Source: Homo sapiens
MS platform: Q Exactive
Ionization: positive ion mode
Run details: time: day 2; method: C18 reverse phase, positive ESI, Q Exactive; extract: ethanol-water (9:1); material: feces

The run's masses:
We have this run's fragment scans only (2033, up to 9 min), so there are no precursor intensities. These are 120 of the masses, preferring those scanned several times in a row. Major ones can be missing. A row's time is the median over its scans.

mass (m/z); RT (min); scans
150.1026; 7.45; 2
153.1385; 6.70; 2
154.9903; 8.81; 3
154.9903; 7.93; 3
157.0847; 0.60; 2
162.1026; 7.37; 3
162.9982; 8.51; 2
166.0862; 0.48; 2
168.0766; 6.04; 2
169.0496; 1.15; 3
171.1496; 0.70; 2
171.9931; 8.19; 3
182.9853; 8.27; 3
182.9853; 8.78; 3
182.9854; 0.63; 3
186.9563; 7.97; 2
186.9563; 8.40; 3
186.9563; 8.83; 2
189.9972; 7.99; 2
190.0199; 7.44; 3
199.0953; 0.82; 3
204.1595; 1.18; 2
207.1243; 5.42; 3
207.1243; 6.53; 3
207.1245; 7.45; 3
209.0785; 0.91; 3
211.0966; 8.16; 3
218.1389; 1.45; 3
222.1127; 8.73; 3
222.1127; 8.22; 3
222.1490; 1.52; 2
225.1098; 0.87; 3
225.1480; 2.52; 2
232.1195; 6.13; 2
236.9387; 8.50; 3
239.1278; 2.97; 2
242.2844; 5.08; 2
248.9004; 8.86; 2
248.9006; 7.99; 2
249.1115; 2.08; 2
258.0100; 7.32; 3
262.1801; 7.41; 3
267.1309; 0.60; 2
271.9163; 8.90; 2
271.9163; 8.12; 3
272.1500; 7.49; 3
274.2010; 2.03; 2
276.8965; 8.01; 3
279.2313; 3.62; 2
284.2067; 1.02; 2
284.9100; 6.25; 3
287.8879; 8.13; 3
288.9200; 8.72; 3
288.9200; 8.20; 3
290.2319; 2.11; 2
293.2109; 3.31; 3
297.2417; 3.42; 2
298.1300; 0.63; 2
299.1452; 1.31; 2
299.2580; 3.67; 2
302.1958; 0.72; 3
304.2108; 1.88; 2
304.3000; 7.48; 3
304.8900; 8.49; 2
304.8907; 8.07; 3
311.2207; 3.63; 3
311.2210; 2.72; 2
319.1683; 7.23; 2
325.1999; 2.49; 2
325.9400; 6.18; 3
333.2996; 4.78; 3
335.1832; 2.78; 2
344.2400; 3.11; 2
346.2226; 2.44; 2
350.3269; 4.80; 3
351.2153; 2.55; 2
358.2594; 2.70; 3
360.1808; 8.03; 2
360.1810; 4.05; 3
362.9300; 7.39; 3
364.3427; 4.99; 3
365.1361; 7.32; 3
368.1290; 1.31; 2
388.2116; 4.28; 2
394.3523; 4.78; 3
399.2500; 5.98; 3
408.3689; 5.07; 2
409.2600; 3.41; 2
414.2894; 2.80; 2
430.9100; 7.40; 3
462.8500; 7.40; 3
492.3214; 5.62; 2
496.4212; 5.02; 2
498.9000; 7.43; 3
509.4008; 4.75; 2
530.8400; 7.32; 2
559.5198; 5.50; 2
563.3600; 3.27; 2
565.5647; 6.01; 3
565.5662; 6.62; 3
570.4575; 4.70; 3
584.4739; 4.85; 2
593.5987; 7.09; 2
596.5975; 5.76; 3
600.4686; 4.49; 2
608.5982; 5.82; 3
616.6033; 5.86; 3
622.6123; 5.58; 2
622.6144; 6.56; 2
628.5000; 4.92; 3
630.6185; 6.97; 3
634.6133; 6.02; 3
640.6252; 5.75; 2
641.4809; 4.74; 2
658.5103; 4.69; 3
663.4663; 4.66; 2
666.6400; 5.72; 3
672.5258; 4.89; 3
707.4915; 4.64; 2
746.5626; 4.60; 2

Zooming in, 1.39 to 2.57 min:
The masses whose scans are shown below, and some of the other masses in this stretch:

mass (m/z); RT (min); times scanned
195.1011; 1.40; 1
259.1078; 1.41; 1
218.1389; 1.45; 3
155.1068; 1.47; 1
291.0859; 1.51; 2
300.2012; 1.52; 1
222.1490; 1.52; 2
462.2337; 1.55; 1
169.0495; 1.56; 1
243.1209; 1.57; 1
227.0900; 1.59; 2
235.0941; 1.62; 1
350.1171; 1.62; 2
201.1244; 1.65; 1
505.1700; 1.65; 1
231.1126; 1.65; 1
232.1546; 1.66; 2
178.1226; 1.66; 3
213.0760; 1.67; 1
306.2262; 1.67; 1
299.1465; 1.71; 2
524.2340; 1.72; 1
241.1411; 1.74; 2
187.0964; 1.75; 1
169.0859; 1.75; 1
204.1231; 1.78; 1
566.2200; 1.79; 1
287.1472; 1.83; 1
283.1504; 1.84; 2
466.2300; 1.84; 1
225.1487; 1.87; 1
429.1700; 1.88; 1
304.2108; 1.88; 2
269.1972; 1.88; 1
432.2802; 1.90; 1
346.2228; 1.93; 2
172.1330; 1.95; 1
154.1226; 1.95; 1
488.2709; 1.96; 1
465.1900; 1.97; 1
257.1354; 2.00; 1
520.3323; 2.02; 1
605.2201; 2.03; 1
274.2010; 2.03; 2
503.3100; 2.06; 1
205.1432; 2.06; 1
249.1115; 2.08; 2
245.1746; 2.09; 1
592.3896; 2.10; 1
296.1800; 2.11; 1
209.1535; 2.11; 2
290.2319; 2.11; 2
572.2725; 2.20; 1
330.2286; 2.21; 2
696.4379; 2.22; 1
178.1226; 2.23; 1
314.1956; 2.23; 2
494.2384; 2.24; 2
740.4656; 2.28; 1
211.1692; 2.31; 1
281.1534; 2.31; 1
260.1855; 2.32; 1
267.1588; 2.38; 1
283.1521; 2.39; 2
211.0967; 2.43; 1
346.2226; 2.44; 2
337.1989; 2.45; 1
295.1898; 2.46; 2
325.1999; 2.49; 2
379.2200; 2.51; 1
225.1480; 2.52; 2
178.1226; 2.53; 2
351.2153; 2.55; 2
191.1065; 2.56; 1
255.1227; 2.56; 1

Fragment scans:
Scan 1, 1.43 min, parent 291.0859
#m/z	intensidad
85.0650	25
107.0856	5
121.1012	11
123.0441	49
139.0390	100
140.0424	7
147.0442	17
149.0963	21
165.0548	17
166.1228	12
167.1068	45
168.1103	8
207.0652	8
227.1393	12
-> Tentative: epicatechin (C15H14O6, [M+H]+), Oc1cc(O)c2c(c1)OC(c1ccc(O)c(O)c1)C(O)C2, or a close isomer. Could also be 3`,4,4`,5,7-Pentahydroxyflavan (Oc1cc(O)c2c(c1)OC(c1ccc(O)c(O)c1)CC2O).
Fragment ions:
  207.0652 = C11H11O4+ loss of C4H4O2
  165.0548 = C9H9O3+
  147.0442 = C9H7O2+
  139.0390 = C7H7O3+
  123.0441 = C7H7O2+

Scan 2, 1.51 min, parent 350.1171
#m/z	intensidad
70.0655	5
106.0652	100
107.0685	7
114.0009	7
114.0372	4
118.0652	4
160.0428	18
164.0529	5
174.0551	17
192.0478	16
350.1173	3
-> [M+H]+, C16H19N3O4S, C1(C)(C)SC2C(NC(=O)C(N)c3ccccc3)C(=O)N2C1C(=O)O, Ampicillin [level 2].
Fragment ions:
  350.1173 = precursor
  192.0478 = C10H10NOS+
  174.0551 = C10H8NO2+
  164.0529 = C9H10NS+
  160.0428 = C6H10NO2S+
  118.0652 = C8H8N+
  114.0372 = C5H8NS+
  114.0009 = C4H4NOS+
  106.0652 = C7H8N+ (*C(N)c1ccccc1)
  70.0655 = C4H8N+

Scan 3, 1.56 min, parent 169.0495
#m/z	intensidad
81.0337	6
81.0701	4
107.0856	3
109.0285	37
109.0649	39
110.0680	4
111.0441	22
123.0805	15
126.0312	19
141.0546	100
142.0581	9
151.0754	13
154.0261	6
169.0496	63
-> Likely formula C8H8O4 ([M+H]+, ion C8H9O4+).
Fragment ions:
  169.0496 = precursor
  141.0546 = C7H9O3+ loss of CO
  126.0312 = C6H6O3+•
  111.0441 = C6H7O2+ loss of C2H2O2
  109.0285 = C6H5O2+ loss of C2H4O2
  81.0337 = C5H5O+ loss of C3H4O3
Structure candidates for C8H8O4 [M+H]+, most likely first:
  2,6-Dimethoxyquinone, COC1=CC(=O)C=C(OC)C1=O: 18%
  2,5-Dimethoxy-1,4-benzoquinone, COC1=CC(=O)C(OC)=CC1=O: 14%
  4,5-dimethoxycyclohexa-3,5-diene-1,2-dione, COC1=CC(=O)C(=O)C=C1OC: 5%
  3,5-dimethoxycyclohexa-3,5-diene-1,2-dione, COC1=CC(=O)C(=O)C(OC)=C1: 4%
  not listed: 59%

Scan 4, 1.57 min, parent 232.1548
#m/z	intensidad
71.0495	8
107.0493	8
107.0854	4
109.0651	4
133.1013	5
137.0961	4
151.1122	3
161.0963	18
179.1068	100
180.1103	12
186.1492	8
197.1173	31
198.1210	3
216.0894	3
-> Likely formula C11H18O4 ([M+NH4]+, ion C11H22NO4+).
Fragment ions:
  197.1173 = C11H17O3+ loss of H2O + NH3
  186.1492 = C10H20NO2+ loss of CH2O2
  179.1068 = C11H15O2+ loss of 2 H2O + NH3
  161.0963 = C11H13O+
  133.1013 = C10H13+
  107.0493 = C7H7O+
  71.0495 = C4H7O+

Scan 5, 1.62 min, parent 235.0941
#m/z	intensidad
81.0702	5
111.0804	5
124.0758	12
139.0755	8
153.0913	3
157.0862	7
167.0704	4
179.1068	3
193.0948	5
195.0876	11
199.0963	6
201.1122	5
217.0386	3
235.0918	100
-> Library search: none. No formula scored well. By mass alone: 81.0702 C6H9+.

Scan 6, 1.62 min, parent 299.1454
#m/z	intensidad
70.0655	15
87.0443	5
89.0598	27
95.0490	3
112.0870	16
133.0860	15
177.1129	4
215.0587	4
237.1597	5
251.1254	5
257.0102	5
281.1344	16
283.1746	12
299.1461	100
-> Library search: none. No formula scored well. Neutral losses: H2O to 281.1344. By mass alone: 89.0598 C4H9O2+, 87.0443 C4H7O2+, 70.0655 C4H8N+. Commonly read as 89.0598 (polyethylene glycol unit), 70.0655 (proline immonium), though other structures fit.

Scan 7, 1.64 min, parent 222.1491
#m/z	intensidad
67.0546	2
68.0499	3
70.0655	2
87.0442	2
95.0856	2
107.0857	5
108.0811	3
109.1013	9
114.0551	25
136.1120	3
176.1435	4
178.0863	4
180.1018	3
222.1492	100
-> Composition C13H20NO2+; not identified further.
Fragment ions:
  222.1492 = precursor
  180.1018 = C10H14NO2+ loss of C3H6
  178.0863 = C10H12NO2+ loss of C3H8
  176.1435 = C12H18N+ loss of CH2O2
  136.1120 = C9H14N+ loss of C4H6O2
  114.0551 = C5H8NO2+
  109.1013 = C8H13+
  108.0811 = C7H10N+
  107.0857 = C8H11+
  95.0856 = C7H11+
  87.0442 = C4H7O2+
  70.0655 = C4H8N+
  68.0499 = C4H6N+
  67.0546 = C5H7+

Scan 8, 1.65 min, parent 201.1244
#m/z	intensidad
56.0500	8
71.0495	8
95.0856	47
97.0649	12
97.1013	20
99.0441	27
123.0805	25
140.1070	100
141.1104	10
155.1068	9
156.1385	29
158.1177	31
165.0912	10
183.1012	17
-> Composition C9H17N2O3+; not identified further. This scan alone may not settle the call.
Fragment ions:
  158.1177 = C8H16NO2+ loss of HNCO
  140.1070 = C8H14NO+ loss of CH3NO2
  123.0805 = C8H11O+ loss of CH6N2O2
  99.0441 = C5H7O2+
  97.1013 = C7H13+
  97.0649 = C6H9O+
  95.0856 = C7H11+
  71.0495 = C4H7O+
  56.0500 = C3H6N+

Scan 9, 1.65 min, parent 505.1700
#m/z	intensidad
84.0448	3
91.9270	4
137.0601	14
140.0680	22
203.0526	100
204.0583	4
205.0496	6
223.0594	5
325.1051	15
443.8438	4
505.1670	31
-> [M+Na]+ of C23H30O11; probably Hovetrichoside A, COc1cc(C(CO)C(OC2OC(CO)C(O)C(O)C2O)c2ccc(O)c(OC)c2)ccc1O or a near isomer.
Fragment ions:
  505.1670 = precursor
  325.1051 = C17H18NaO5+
  223.0594 = C11H11O5+
  205.0496 = C11H9O4+
  203.0526 = C6H12NaO6+
  137.0601 = C8H9O2+
Structure candidates for C23H30O11 [M+Na]+, most likely first:
  Hovetrichoside A, COc1cc(C(CO)C(OC2OC(CO)C(O)C(O)C2O)c2ccc(O)c(OC)c2)ccc1O: 29%
  not listed: 71%

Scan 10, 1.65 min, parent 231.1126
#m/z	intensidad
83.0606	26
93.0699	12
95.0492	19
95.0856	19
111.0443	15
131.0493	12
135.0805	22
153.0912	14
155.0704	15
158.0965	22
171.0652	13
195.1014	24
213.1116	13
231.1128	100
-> Likely formula C13H14N2O2 ([M+H]+, ion C13H15N2O2+).
Fragment ions:
  231.1128 = precursor
  158.0965 = C11H12N+ loss of C2H3NO2
  153.0912 = C9H13O2+ loss of C4H2N2
  135.0805 = C9H11O+ loss of C4H4N2O
  131.0493 = C9H7O+
  111.0443 = C6H7O2+
  95.0856 = C7H11+
  95.0492 = C6H7O+
  93.0699 = C7H9+
  83.0606 = C4H7N2+

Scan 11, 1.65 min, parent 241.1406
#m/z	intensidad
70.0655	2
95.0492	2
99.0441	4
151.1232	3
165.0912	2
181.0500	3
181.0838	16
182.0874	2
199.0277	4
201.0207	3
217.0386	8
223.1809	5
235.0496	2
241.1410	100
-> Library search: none. No formula scored well. By mass alone: 151.1232 C9H15N2+.

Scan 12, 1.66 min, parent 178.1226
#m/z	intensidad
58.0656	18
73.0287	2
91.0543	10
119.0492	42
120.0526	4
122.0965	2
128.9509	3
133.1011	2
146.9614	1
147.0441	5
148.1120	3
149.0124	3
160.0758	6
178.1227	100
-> Composition C11H16NO+; not identified further.
Fragment ions:
  178.1227 = precursor
  148.1120 = C10H14N+ loss of CH2O
  133.1011 = C10H13+ loss of CH3NO
  122.0965 = C8H12N+ loss of C3H4O
  119.0492 = C8H7O+ loss of C3H9N
  91.0543 = C7H7+ loss of C4H9NO
  58.0656 = C3H8N+
Structure candidates for C11H16NO [M]+, most likely first:
  (2-formylphenyl)methyl-trimethylazanium, C[N+](C)(C)Cc1ccccc1C=O: 16%
  trimethyl(phenacyl)azanium, C[N+](C)(C)CC(=O)c1ccccc1: 9%
  (3-formylphenyl)methyl-trimethylazanium, C[N+](C)(C)Cc1cccc(C=O)c1: 6%
  not listed: 69%

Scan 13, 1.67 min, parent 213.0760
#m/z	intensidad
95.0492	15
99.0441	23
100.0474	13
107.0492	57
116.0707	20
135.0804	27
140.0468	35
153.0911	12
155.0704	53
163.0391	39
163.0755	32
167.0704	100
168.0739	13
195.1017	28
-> [M+H]+ of C10H12O5; best candidate, uncertain: Danielone, COc1cc(C(=O)CO)cc(OC)c1O.
Fragment ions:
  167.0704 = C9H11O3+ loss of CH2O2
  163.0391 = C9H7O3+
  155.0704 = C8H11O3+ loss of C2H2O2
  140.0468 = C7H8O3+•
  135.0804 = C9H11O+ loss of CH2O4
  107.0492 = C7H7O+
  99.0441 = C5H7O2+
  95.0492 = C6H7O+
Structure candidates for C10H12O5 [M+H]+, most likely first:
  Danielone, COc1cc(C(=O)CO)cc(OC)c1O: 66%
  not listed: 34%

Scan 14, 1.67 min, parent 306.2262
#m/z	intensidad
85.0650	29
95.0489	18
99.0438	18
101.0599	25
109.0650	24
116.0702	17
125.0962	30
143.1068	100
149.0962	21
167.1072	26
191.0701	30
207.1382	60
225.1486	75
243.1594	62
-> Likely formula C15H28O5 ([M+NH4]+, ion C15H32NO5+).
Fragment ions:
  243.1594 = C13H23O4+
  225.1486 = C13H21O3+
  207.1382 = C13H19O2+
  167.1072 = C10H15O2+
  149.0962 = C10H13O+
  143.1068 = C8H15O2+
  125.0962 = C8H13O+
  109.0650 = C7H9O+
  101.0599 = C5H9O2+
  99.0438 = C5H7O2+
  95.0489 = C6H7O+
  85.0650 = C5H9O+

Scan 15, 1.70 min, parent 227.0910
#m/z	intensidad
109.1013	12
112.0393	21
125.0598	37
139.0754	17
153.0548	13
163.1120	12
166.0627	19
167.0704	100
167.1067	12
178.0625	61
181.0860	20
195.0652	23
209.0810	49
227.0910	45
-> Composition C11H15O5+; not identified further.
Fragment ions:
  227.0910 = precursor
  209.0810 = C11H13O4+ loss of H2O
  195.0652 = C10H11O4+ loss of CH4O
  181.0860 = C10H13O3+ loss of CH2O2
  178.0625 = C10H10O3+•
  167.0704 = C9H11O3+ loss of C2H4O2
  166.0627 = C9H10O3+•
  153.0548 = C8H9O3+ loss of C3H6O2
  139.0754 = C8H11O2+ loss of C3H4O3
  125.0598 = C7H9O2+
  109.1013 = C8H13+

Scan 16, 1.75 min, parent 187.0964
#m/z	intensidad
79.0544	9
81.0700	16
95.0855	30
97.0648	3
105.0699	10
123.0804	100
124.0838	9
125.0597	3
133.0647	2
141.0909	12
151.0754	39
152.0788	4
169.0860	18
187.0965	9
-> Composition C9H15O4+; not identified further.
Fragment ions:
  187.0965 = precursor
  169.0860 = C9H13O3+ loss of H2O
  151.0754 = C9H11O2+ loss of 2 H2O
  141.0909 = C8H13O2+ loss of CH2O2
  123.0804 = C8H11O+ loss of CH2O2 + H2O
  105.0699 = C8H9+
  95.0855 = C7H11+ loss of C2H4O4
  81.0700 = C6H9+
  79.0544 = C6H7+

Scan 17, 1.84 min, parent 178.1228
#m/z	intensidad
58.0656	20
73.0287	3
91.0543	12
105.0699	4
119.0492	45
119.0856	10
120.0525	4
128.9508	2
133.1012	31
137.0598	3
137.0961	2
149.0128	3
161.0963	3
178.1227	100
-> Composition C11H16NO+; not identified further.
Fragment ions:
  178.1227 = precursor
  161.0963 = C11H13O+ loss of NH3
  137.0961 = C9H13O+ loss of C2H3N
  133.1012 = C10H13+ loss of CH3NO
  119.0856 = C9H11+ loss of C2H5NO
  119.0492 = C8H7O+ loss of C3H9N
  105.0699 = C8H9+ loss of C3H7NO
  91.0543 = C7H7+ loss of C4H9NO
  58.0656 = C3H8N+
Structure candidates for C11H16NO [M]+, most likely first:
  (3-formylphenyl)methyl-trimethylazanium, C[N+](C)(C)Cc1cccc(C=O)c1: 8%
  (2-formylphenyl)methyl-trimethylazanium, C[N+](C)(C)Cc1ccccc1C=O: 5%
  not listed: 87%

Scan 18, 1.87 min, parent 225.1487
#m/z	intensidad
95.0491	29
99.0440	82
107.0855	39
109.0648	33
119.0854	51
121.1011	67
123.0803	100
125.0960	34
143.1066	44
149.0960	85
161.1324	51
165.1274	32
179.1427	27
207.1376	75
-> Composition C13H21O3+; not identified further.
Fragment ions:
  207.1376 = C13H19O2+ loss of H2O
  179.1427 = C12H19O+ loss of CH2O2
  165.1274 = C11H17O+ loss of C2H4O2
  161.1324 = C12H17+ loss of CH2O2 + H2O
  149.0960 = C10H13O+ loss of C3H8O2
  143.1066 = C8H15O2+ loss of C5H6O
  125.0960 = C8H13O+
  123.0803 = C8H11O+
  121.1011 = C9H13+
  119.0854 = C9H11+
  109.0648 = C7H9O+
  107.0855 = C8H11+
  99.0440 = C5H7O2+
  95.0491 = C6H7O+

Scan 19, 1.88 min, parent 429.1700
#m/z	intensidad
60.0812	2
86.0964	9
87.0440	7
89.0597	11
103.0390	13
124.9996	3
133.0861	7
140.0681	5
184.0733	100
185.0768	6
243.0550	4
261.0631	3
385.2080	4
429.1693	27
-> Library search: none. No formula scored well. By mass alone: 103.0390 C4H7O3+, 89.0597 C4H9O2+, 87.0440 C4H7O2+, 86.0964 C5H12N+.

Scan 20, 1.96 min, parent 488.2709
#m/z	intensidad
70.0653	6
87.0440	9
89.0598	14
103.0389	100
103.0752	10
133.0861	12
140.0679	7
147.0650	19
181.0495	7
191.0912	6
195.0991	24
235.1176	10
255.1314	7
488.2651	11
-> Likely formula C20H38O12 ([M+NH4]+, ion C20H42NO12+).
Fragment ions:
  488.2651 = precursor
  235.1176 = C10H19O6+
  191.0912 = C8H15O5+
  181.0495 = C9H9O4+
  147.0650 = C6H11O4+
  133.0861 = C6H13O3+
  103.0752 = C5H11O2+
  103.0389 = C4H7O3+
  89.0598 = C4H9O2+
  87.0440 = C4H7O2+
Structure candidates for C20H38O12 [M+NH4]+, most likely first:
  CCOC(=O)COCCOCCOCCOCCOCCOCCOCCOCC(=O)O (in silico): 15%
  COC(=O)CCOCCOCCOCCOCCOCCOCCOCCOCC(=O)O: 13%
  COC(=O)COCCOCCOCCOCCOCCOCCOCCOCC(=O)OC: 4%
  CC(=O)OCCOCCOCCOCCOCCOCCOCCOCCOCC(=O)O: 3%
  not listed: 65%

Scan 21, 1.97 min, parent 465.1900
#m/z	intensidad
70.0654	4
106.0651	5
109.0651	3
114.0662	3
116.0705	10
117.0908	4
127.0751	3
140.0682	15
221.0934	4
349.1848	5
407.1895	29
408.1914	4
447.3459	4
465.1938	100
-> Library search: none. No formula scored well. By mass alone: 116.0705 C5H10NO2+, 106.0651 C7H8N+, 70.0654 C4H8N+.

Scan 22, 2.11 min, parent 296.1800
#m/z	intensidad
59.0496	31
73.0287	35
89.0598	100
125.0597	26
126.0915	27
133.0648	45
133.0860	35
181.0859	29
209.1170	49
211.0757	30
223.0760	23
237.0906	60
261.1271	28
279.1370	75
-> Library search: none. No formula scored well. By mass alone: 89.0598 C4H9O2+, 73.0287 C3H5O2+, 59.0496 C3H7O+. Commonly read as 89.0598 (polyethylene glycol unit), though other structures fit.

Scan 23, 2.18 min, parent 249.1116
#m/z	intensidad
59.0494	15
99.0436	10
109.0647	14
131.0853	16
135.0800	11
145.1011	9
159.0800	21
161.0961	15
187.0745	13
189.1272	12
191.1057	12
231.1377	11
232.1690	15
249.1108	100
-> Composition C14H17O4+; not identified further.
Fragment ions:
  249.1108 = precursor
  191.1057 = C12H15O2+ loss of C2H2O2
  187.0745 = C12H11O2+ loss of C2H6O2
  161.0961 = C11H13O+ loss of C3H4O3
  159.0800 = C11H11O+ loss of C3H6O3
  145.1011 = C11H13+
  135.0800 = C9H11O+
  131.0853 = C10H11+
  109.0647 = C7H9O+
  99.0436 = C5H7O2+
  59.0494 = C3H7O+

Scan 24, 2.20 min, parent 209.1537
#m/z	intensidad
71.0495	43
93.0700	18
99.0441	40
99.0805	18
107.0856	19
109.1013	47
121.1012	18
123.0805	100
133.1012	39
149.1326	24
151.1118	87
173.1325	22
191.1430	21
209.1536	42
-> Composition C13H21O2+; not identified further.
Fragment ions:
  209.1536 = precursor
  191.1430 = C13H19O+ loss of H2O
  173.1325 = C13H17+ loss of 2 H2O
  151.1118 = C10H15O+ loss of C3H6O
  149.1326 = C11H17+ loss of C2H4O2
  133.1012 = C10H13+ loss of C3H8O2
  123.0805 = C8H11O+ loss of C5H10O
  121.1012 = C9H13+ loss of C4H8O2
  109.1013 = C8H13+
  107.0856 = C8H11+
  99.0805 = C6H11O+
  99.0441 = C5H7O2+
  93.0700 = C7H9+
  71.0495 = C4H7O+

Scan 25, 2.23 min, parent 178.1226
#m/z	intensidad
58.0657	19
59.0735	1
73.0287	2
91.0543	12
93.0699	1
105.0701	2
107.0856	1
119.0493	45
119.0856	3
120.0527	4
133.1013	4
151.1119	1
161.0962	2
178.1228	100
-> Composition C11H16NO+; not identified further.
Fragment ions:
  178.1228 = precursor
  161.0962 = C11H13O+ loss of NH3
  133.1013 = C10H13+ loss of CH3NO
  119.0856 = C9H11+ loss of C2H5NO
  119.0493 = C8H7O+ loss of C3H9N
  105.0701 = C8H9+ loss of C3H7NO
  91.0543 = C7H7+ loss of C4H9NO
  58.0657 = C3H8N+
Structure candidates for C11H16NO [M]+, most likely first:
  (2-formylphenyl)methyl-trimethylazanium, C[N+](C)(C)Cc1ccccc1C=O: 16%
  trimethyl(phenacyl)azanium, C[N+](C)(C)CC(=O)c1ccccc1: 9%
  (3-formylphenyl)methyl-trimethylazanium, C[N+](C)(C)Cc1cccc(C=O)c1: 6%
  not listed: 69%

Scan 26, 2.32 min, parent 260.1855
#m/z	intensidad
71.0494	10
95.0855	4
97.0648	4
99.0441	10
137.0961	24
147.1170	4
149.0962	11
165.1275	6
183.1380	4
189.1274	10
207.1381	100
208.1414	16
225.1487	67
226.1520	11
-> Likely formula C13H22O4 ([M+NH4]+, ion C13H26NO4+).
Fragment ions:
  225.1487 = C13H21O3+ loss of H2O + NH3
  207.1381 = C13H19O2+ loss of 2 H2O + NH3
  189.1274 = C13H17O+
  183.1380 = C11H19O2+ loss of C2H7NO2
  165.1275 = C11H17O+
  149.0962 = C10H13O+
  147.1170 = C11H15+
  137.0961 = C9H13O+
  99.0441 = C5H7O2+
  97.0648 = C6H9O+
  71.0494 = C4H7O+

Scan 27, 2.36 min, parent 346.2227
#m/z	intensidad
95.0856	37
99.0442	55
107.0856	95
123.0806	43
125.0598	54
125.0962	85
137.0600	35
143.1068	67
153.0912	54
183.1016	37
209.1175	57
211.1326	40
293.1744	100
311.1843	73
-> Likely formula C17H28O6 ([M+NH4]+, ion C17H32NO6+).
Fragment ions:
  311.1843 = C17H27O5+ loss of H2O + NH3
  293.1744 = C17H25O4+ loss of 2 H2O + NH3
  211.1326 = C12H19O3+
  183.1016 = C10H15O3+
  153.0912 = C9H13O2+
  143.1068 = C8H15O2+
  137.0600 = C8H9O2+
  125.0962 = C8H13O+
  125.0598 = C7H9O2+
  123.0806 = C8H11O+
  107.0856 = C8H11+
  99.0442 = C5H7O2+
  95.0856 = C7H11+

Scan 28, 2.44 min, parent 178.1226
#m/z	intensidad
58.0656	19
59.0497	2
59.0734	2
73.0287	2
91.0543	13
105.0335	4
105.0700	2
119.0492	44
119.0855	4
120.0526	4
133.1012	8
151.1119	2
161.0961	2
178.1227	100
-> Composition C11H16NO+; not identified further.
Fragment ions:
  178.1227 = precursor
  151.1119 = C10H15O+ loss of HCN
  133.1012 = C10H13+ loss of CH3NO
  119.0855 = C9H11+ loss of C2H5NO
  119.0492 = C8H7O+ loss of C3H9N
  105.0335 = C7H5O+ loss of C4H11N
  91.0543 = C7H7+ loss of C4H9NO
  59.0497 = C3H7O+
  58.0656 = C3H8N+
Structure candidates for C11H16NO [M]+, most likely first:
  (2-formylphenyl)methyl-trimethylazanium, C[N+](C)(C)Cc1ccccc1C=O: 16%
  trimethyl(phenacyl)azanium, C[N+](C)(C)CC(=O)c1ccccc1: 9%
  (3-formylphenyl)methyl-trimethylazanium, C[N+](C)(C)Cc1cccc(C=O)c1: 6%
  not listed: 69%

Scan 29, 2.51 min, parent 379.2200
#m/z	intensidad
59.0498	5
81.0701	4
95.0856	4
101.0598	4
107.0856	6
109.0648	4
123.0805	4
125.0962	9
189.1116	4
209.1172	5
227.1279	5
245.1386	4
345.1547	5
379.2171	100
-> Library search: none. No formula scored well. By mass alone: 107.0856 C8H11+, 95.0856 C7H11+, 81.0701 C6H9+, 59.0498 C3H7O+.

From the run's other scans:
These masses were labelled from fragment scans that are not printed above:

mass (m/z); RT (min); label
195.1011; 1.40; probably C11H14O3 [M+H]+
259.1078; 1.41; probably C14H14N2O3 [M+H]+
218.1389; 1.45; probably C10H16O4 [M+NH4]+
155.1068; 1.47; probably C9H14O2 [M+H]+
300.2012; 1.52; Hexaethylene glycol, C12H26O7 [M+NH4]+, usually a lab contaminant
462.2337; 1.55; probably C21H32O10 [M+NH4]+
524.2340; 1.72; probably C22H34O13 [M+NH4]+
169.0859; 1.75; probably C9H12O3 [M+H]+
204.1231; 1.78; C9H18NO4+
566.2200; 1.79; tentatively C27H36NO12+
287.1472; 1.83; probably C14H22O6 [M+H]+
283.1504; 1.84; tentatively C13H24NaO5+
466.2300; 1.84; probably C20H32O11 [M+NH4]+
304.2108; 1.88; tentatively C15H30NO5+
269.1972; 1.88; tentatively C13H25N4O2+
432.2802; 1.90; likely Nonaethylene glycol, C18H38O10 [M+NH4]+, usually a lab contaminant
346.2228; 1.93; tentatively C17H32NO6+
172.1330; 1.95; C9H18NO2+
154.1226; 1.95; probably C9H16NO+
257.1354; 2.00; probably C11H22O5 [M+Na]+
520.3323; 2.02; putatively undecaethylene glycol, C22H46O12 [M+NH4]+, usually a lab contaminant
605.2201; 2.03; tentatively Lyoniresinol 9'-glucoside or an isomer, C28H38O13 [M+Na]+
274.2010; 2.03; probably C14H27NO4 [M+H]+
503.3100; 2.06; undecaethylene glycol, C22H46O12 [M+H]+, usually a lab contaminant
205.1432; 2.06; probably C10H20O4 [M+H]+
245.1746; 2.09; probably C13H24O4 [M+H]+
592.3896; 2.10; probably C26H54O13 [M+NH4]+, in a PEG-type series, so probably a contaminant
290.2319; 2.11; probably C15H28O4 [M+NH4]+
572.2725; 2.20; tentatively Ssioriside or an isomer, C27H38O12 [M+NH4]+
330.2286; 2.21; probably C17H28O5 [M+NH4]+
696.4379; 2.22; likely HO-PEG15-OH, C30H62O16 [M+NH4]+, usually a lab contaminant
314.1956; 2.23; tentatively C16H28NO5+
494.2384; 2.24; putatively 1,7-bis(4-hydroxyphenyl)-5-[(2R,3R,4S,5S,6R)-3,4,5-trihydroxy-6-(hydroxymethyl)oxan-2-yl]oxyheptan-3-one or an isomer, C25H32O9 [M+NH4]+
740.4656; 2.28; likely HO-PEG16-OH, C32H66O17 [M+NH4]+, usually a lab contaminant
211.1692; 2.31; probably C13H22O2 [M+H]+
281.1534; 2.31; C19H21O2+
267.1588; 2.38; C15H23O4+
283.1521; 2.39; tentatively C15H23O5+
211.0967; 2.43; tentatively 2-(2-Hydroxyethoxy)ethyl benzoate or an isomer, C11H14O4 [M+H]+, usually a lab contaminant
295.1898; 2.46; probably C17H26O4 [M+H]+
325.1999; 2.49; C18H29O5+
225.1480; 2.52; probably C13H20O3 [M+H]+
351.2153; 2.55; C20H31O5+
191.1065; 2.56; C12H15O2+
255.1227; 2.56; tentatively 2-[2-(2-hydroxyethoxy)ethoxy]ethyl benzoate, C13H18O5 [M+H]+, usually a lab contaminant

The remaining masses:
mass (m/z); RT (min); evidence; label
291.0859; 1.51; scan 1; tentatively epicatechin or an isomer, C15H14O6 [M+H]+
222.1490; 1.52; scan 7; C13H20NO2+
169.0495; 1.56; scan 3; probably C8H8O4 [M+H]+
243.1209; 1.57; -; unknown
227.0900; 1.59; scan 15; C11H15O5+
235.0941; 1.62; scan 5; unknown
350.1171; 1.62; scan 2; putatively Ampicillin, C16H19N3O4S [M+H]+
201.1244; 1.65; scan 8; probably C9H17N2O3+
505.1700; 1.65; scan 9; likely Hovetrichoside A or an isomer, C23H30O11 [M+Na]+
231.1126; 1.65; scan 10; probably C13H14N2O2 [M+H]+
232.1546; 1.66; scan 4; probably C11H18O4 [M+NH4]+
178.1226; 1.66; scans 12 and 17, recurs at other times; C11H16NO+ (perhaps background, or a peak's tail)
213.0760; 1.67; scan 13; tentatively Danielone, C10H12O5 [M+H]+
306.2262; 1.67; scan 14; probably C15H28O5 [M+NH4]+
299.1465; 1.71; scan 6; unknown
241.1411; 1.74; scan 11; unknown
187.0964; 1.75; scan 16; C9H15O4+
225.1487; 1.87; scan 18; C13H21O3+
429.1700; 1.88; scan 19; unknown
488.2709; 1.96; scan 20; probably C20H38O12 [M+NH4]+
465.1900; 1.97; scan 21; unknown
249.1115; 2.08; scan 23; C14H17O4+
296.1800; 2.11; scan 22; unknown
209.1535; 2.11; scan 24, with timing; probably [M+H-2H2O]+ of the molecule that gives 245.1746 (C13H24O4)
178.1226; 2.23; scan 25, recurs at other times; C11H16NO+ (perhaps background, or a peak's tail)
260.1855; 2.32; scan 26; probably C13H22O4 [M+NH4]+
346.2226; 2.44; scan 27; probably C17H28O6 [M+NH4]+
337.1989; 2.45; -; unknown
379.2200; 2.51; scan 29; unknown
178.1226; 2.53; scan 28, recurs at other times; C11H16NO+ (perhaps background, or a peak's tail)

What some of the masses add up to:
- At 2.09 min, 2 masses probably come from one molecule, C13H24O4: 245.1746 [M+H]+ and 209.1535 [M+H-2H2O]+.